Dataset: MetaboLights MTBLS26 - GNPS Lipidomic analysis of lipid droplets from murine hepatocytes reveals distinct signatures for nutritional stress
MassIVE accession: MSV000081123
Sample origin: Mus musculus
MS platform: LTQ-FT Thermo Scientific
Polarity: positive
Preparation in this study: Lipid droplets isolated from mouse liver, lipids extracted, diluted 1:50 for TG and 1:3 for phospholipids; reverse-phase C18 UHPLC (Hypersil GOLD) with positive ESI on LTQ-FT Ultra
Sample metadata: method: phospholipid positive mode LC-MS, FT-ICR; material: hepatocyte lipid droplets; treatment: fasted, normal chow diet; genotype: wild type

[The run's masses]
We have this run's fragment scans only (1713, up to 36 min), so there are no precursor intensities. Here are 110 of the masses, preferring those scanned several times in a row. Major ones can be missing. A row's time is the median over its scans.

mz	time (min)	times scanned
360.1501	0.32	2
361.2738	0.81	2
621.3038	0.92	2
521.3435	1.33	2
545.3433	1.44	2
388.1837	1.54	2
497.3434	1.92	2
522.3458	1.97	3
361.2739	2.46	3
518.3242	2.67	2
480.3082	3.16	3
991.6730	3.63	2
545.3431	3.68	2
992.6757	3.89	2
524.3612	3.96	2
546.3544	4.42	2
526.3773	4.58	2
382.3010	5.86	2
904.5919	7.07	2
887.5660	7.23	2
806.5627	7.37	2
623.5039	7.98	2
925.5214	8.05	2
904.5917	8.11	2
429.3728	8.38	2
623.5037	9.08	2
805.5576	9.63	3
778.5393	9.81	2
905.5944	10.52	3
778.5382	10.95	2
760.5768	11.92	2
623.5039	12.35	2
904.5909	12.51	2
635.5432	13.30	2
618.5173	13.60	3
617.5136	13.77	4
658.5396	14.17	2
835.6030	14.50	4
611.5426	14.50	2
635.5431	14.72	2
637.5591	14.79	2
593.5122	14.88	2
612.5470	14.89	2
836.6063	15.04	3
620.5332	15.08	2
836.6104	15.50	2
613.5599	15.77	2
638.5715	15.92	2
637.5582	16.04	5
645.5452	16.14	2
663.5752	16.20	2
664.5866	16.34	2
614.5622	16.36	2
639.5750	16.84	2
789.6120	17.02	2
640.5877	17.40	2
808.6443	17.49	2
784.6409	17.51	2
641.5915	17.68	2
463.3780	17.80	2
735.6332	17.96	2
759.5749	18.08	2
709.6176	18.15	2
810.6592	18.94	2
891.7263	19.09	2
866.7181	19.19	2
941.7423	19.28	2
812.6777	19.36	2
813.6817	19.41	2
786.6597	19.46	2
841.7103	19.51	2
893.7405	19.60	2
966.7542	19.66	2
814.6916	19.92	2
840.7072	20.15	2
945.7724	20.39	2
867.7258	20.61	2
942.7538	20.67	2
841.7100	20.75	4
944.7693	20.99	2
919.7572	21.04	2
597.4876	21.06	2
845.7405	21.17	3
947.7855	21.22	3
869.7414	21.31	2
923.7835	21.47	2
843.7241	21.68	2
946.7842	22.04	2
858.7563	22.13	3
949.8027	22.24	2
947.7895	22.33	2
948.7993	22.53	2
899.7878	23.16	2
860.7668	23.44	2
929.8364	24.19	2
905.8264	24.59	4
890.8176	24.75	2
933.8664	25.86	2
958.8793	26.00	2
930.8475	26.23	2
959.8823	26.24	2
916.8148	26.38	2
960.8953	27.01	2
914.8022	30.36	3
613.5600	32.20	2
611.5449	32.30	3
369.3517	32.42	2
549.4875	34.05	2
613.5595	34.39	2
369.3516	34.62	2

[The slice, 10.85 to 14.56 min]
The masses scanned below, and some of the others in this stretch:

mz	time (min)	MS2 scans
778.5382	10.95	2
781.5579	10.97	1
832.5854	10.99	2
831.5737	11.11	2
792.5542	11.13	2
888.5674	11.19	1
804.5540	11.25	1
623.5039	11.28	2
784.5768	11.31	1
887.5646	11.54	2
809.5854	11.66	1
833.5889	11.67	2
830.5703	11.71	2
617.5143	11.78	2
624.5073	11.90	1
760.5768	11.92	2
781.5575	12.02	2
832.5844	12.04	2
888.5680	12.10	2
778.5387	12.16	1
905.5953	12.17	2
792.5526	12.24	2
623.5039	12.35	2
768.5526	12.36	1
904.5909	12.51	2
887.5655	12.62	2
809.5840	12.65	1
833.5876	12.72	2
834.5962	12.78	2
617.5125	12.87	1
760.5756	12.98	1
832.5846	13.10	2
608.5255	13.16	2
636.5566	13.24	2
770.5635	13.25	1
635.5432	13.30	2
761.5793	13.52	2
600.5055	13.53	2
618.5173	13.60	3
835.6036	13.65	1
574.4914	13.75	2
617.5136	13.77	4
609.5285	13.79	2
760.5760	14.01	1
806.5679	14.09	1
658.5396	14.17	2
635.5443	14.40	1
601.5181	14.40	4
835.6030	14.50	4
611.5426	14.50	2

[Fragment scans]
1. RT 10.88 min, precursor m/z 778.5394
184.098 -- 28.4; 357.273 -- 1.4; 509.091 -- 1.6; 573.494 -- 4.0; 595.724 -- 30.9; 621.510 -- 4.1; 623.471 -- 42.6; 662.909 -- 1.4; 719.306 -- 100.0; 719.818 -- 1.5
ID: Ion formula probably C44H77NO8P+. This scan alone may not settle the call. Some main peaks are unassigned, so the spectrum may be mixed.

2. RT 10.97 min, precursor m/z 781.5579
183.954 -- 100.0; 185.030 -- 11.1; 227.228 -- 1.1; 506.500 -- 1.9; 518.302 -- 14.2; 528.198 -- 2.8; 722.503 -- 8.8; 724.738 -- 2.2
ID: Ion formula probably C44H79NO8P+. The selected precursor is its M+1 isotope peak.

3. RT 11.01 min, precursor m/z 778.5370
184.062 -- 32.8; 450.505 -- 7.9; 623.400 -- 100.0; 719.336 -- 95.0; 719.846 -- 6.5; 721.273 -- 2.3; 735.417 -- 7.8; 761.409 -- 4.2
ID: A weak lead: PC 36:6, C44H76NO8P, [M+H]+. This scan alone may not settle the call. (p = 0.65).
Fragment ions: m/z 184.062 C8H10NO4+; m/z 450.505 C31H64N+

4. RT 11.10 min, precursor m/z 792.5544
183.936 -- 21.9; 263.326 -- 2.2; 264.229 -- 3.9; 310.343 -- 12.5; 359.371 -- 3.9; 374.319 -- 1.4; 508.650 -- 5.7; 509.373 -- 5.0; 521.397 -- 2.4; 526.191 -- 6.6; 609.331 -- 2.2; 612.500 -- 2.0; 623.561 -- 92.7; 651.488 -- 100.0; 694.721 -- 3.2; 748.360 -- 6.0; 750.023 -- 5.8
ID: Ion formula probably C45H79NO8P+. This scan alone may not settle the call. (p = 0.71).
Fragment ions: m/z 509.373 C30H54O4P+; m/z 623.561 C39H75O5+

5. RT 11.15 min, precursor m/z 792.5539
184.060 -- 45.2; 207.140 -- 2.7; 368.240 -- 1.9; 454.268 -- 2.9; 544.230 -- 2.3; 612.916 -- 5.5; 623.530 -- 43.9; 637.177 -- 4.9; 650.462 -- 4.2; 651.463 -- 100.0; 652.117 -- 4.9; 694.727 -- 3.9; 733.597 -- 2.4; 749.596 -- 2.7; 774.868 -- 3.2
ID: Ion formula probably C45H79NO8P+. This scan alone may not settle the call. (p = 0.77).
Fragment ions: m/z 184.060 C8H10NO4+

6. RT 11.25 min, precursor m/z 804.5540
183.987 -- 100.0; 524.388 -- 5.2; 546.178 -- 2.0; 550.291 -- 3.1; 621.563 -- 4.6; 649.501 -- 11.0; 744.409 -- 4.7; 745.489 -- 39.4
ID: Ion formula probably C46H79NO8P+. This scan alone may not settle the call.

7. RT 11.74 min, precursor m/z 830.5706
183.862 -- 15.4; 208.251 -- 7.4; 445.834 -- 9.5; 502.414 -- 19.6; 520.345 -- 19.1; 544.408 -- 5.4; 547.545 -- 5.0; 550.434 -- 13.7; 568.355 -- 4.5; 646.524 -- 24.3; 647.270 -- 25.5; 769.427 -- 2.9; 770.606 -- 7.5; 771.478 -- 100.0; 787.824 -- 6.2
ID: Ion formula probably C48H81NO8P+. This scan alone may not settle the call.

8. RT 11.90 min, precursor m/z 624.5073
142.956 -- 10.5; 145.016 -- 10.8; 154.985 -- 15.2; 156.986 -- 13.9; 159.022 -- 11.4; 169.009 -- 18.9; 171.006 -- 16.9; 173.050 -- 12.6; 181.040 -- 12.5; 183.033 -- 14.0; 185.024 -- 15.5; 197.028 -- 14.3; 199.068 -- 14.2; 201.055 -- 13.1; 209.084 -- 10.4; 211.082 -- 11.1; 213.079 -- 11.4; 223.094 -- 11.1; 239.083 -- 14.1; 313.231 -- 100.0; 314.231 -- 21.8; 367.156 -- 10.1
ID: Ion formula probably C41H67O4+. The selected precursor is its M+1 isotope peak.

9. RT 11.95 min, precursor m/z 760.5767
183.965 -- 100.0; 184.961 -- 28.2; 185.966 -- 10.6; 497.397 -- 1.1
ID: A weak lead: PC 34:2, C42H80NO8P, [M+H]+. The selected precursor is its M+2 isotope peak. (p = 0.51)

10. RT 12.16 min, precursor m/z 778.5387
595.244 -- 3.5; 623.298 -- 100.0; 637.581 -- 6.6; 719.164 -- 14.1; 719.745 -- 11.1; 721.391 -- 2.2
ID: Ion formula probably C44H77NO8P+. Some main peaks are unassigned, so the spectrum may be mixed.

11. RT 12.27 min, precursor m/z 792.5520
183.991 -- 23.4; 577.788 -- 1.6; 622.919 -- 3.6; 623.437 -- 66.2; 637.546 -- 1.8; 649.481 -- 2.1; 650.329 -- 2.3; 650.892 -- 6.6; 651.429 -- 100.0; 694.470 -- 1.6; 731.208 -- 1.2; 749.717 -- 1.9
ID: Ion formula probably C45H79NO8P+. This ion alone may not settle the call. (p = 0.61)

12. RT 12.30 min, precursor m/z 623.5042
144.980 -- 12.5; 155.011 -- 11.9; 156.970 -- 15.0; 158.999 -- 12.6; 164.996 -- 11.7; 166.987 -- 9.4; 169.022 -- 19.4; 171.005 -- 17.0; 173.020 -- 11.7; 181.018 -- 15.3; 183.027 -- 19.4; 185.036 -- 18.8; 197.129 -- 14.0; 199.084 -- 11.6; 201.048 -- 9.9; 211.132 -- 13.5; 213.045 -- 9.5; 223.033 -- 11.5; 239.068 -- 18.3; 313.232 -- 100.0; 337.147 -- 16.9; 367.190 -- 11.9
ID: Ion formula probably C41H67O4+. This scan alone may not settle the call. Some main peaks are unassigned, so the spectrum may be mixed.

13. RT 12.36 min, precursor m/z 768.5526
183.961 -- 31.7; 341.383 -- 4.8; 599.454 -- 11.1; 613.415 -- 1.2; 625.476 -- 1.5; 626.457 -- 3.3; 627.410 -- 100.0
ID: Ion formula probably C43H79NO8P+. This scan alone may not settle the call. Some main peaks are unassigned, so the spectrum may be mixed.

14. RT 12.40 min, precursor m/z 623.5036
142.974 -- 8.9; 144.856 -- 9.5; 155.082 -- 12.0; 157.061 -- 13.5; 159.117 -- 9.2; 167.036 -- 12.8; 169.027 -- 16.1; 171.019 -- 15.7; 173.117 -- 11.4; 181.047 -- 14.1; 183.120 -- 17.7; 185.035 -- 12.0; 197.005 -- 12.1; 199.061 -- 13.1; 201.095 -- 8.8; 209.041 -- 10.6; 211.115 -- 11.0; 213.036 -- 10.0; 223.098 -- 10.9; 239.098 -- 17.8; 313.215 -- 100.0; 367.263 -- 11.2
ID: Ion formula probably C41H67O4+.
Fragment ions: m/z 159.117 C12H15+; m/z 167.036 C8H7O4+; m/z 173.117 C9H17O3+; m/z 223.098 C12H15O4+; m/z 313.215 C21H29O2+; m/z 367.263 C25H35O2+

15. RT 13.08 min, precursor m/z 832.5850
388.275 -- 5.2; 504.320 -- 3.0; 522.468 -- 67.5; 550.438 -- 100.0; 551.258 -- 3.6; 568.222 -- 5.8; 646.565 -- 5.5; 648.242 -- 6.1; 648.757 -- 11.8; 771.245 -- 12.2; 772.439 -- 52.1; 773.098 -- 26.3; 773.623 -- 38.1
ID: A weak lead: PC 38:4, C46H84NO8P, [M+Na]+. This ion alone may not settle the call. (p = 0.68)

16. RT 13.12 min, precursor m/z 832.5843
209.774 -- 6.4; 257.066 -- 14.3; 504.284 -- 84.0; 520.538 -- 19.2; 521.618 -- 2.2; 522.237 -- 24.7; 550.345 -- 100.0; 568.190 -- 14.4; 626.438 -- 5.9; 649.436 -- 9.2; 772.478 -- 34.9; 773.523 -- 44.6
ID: A weak lead: PC 38:4, C46H84NO8P, [M+Na]+. This ion alone may not settle the call. (p = 0.68).
Fragment ions: m/z 504.284 C26H44NNaO5P+

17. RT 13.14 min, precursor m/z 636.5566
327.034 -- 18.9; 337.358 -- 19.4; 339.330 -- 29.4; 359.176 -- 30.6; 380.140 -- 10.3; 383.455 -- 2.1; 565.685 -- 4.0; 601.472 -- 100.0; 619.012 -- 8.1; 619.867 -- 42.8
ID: Ion formula probably C39H74NO5+. Some main peaks are unassigned, so the spectrum may be mixed.

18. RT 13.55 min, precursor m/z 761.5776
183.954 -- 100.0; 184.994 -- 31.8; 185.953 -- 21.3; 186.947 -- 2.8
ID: Ion formula probably C41H82N2O8P+.

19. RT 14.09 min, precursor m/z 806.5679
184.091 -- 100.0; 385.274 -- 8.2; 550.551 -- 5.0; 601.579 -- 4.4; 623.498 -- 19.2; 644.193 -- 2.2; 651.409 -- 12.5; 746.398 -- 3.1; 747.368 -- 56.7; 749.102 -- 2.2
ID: Ion formula probably C44H82NNaO8P+. Some main peaks are unassigned, so the spectrum may be mixed.

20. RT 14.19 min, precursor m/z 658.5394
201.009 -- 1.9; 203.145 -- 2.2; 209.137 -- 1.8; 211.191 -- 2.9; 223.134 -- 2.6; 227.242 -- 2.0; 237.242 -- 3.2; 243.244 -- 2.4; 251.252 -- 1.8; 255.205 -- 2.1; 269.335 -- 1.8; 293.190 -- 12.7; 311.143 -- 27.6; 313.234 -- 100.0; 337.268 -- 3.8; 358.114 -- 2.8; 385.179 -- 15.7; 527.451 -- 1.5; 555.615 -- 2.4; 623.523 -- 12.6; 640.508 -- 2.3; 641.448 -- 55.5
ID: Ion formula probably C41H72NO5+.
Fragment ions: m/z 293.190 C21H25O+; m/z 313.234 C18H33O4+

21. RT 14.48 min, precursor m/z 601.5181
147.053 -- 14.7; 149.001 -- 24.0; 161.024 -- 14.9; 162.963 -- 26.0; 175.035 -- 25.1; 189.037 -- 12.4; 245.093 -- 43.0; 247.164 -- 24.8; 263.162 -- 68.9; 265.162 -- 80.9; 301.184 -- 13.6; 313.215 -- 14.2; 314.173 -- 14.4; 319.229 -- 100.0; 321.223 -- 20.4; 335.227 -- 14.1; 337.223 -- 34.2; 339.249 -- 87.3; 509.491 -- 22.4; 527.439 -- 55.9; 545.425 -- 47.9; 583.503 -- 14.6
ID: Ion formula probably C39H69O4+. This scan alone may not settle the call. Some main peaks are unassigned, so the spectrum may be mixed.

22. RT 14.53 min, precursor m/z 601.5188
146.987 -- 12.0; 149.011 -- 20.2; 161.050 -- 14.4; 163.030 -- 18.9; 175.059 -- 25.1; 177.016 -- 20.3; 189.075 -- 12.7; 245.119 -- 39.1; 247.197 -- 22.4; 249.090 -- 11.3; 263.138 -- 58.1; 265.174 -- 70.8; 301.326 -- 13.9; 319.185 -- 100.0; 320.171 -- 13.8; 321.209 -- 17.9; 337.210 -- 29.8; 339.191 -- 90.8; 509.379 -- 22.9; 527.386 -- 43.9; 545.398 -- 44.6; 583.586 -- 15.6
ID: Ion formula probably C39H69O4+. This scan alone may not settle the call. Some main peaks are unassigned, so the spectrum may be mixed.

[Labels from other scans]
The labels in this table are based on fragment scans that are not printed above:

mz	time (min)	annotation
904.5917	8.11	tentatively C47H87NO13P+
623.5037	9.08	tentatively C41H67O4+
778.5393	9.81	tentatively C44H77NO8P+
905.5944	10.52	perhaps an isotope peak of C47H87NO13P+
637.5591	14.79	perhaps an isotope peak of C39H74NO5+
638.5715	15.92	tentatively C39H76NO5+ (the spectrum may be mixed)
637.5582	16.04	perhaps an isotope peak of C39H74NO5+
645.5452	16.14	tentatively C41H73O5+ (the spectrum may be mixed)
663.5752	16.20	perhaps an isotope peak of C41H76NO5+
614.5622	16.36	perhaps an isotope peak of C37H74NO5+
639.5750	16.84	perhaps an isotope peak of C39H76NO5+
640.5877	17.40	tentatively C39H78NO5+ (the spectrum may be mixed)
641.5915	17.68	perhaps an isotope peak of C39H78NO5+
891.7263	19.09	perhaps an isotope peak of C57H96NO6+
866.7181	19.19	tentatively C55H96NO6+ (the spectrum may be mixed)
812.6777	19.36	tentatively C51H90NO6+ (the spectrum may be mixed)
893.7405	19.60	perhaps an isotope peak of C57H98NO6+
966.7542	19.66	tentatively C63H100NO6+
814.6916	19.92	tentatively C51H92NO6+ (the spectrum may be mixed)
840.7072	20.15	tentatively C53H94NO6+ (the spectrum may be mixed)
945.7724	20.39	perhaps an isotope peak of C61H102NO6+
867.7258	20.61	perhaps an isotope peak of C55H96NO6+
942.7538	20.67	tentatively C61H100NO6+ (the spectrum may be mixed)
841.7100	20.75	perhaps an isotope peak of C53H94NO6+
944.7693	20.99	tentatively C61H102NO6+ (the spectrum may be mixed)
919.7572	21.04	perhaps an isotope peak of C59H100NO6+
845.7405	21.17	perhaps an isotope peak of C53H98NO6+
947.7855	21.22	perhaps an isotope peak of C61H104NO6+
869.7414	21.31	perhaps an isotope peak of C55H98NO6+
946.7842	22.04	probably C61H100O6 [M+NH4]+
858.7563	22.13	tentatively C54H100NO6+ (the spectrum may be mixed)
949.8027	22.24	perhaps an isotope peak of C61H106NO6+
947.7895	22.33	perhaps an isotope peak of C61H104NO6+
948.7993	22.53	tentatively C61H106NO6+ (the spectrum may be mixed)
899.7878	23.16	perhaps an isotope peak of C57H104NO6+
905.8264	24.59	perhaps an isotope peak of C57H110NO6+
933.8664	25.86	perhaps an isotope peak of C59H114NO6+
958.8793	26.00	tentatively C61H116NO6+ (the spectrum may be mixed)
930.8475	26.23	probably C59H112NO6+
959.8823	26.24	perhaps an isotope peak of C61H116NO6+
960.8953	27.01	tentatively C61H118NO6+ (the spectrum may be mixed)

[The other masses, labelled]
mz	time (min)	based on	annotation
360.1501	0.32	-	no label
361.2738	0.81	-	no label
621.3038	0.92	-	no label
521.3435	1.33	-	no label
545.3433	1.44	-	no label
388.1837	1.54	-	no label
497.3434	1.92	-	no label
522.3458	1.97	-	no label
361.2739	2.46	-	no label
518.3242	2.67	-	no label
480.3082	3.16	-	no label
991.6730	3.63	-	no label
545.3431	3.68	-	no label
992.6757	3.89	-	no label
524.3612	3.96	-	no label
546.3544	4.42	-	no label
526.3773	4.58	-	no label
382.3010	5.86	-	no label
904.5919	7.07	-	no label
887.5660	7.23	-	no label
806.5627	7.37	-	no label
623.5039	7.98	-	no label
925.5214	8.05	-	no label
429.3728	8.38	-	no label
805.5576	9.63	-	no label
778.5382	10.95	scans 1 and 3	tentatively PC 36:6, C44H76NO8P [M+H]+
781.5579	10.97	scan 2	perhaps an isotope peak of C44H79NO8P+
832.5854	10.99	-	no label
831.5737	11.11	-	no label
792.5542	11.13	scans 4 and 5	tentatively C45H79NO8P+
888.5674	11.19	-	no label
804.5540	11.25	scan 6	tentatively C46H79NO8P+
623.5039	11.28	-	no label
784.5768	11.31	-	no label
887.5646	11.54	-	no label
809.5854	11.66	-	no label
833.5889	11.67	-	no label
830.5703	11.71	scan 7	tentatively C48H81NO8P+
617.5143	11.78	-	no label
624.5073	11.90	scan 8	perhaps an isotope peak of C41H67O4+
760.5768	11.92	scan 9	perhaps an isotope peak of C42H81NO8P+
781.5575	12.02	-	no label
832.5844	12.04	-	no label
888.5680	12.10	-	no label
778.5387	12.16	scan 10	tentatively C44H77NO8P+ (the spectrum may be mixed)
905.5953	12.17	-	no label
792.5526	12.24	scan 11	tentatively C45H79NO8P+
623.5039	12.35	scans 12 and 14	tentatively C41H67O4+ (the spectrum may be mixed)
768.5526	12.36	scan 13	tentatively C43H79NO8P+ (the spectrum may be mixed)
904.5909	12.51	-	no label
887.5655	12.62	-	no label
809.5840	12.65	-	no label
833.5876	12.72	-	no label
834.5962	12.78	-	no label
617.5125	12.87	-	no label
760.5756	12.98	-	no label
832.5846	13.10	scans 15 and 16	tentatively PC 38:4, C46H84NO8P [M+Na]+
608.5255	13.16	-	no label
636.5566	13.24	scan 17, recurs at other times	tentatively C39H74NO5+ (the spectrum may be mixed) (perhaps background, or a peak's tail)
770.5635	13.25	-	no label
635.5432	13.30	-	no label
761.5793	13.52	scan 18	tentatively C41H82N2O8P+
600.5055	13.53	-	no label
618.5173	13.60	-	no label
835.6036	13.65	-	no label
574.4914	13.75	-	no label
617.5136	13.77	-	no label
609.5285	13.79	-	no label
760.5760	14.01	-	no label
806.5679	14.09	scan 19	tentatively C44H82NNaO8P+ (the spectrum may be mixed)
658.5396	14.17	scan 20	tentatively C41H72NO5+
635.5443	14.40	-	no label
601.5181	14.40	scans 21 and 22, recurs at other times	tentatively C39H69O4+ (the spectrum may be mixed) (perhaps background, or a peak's tail)
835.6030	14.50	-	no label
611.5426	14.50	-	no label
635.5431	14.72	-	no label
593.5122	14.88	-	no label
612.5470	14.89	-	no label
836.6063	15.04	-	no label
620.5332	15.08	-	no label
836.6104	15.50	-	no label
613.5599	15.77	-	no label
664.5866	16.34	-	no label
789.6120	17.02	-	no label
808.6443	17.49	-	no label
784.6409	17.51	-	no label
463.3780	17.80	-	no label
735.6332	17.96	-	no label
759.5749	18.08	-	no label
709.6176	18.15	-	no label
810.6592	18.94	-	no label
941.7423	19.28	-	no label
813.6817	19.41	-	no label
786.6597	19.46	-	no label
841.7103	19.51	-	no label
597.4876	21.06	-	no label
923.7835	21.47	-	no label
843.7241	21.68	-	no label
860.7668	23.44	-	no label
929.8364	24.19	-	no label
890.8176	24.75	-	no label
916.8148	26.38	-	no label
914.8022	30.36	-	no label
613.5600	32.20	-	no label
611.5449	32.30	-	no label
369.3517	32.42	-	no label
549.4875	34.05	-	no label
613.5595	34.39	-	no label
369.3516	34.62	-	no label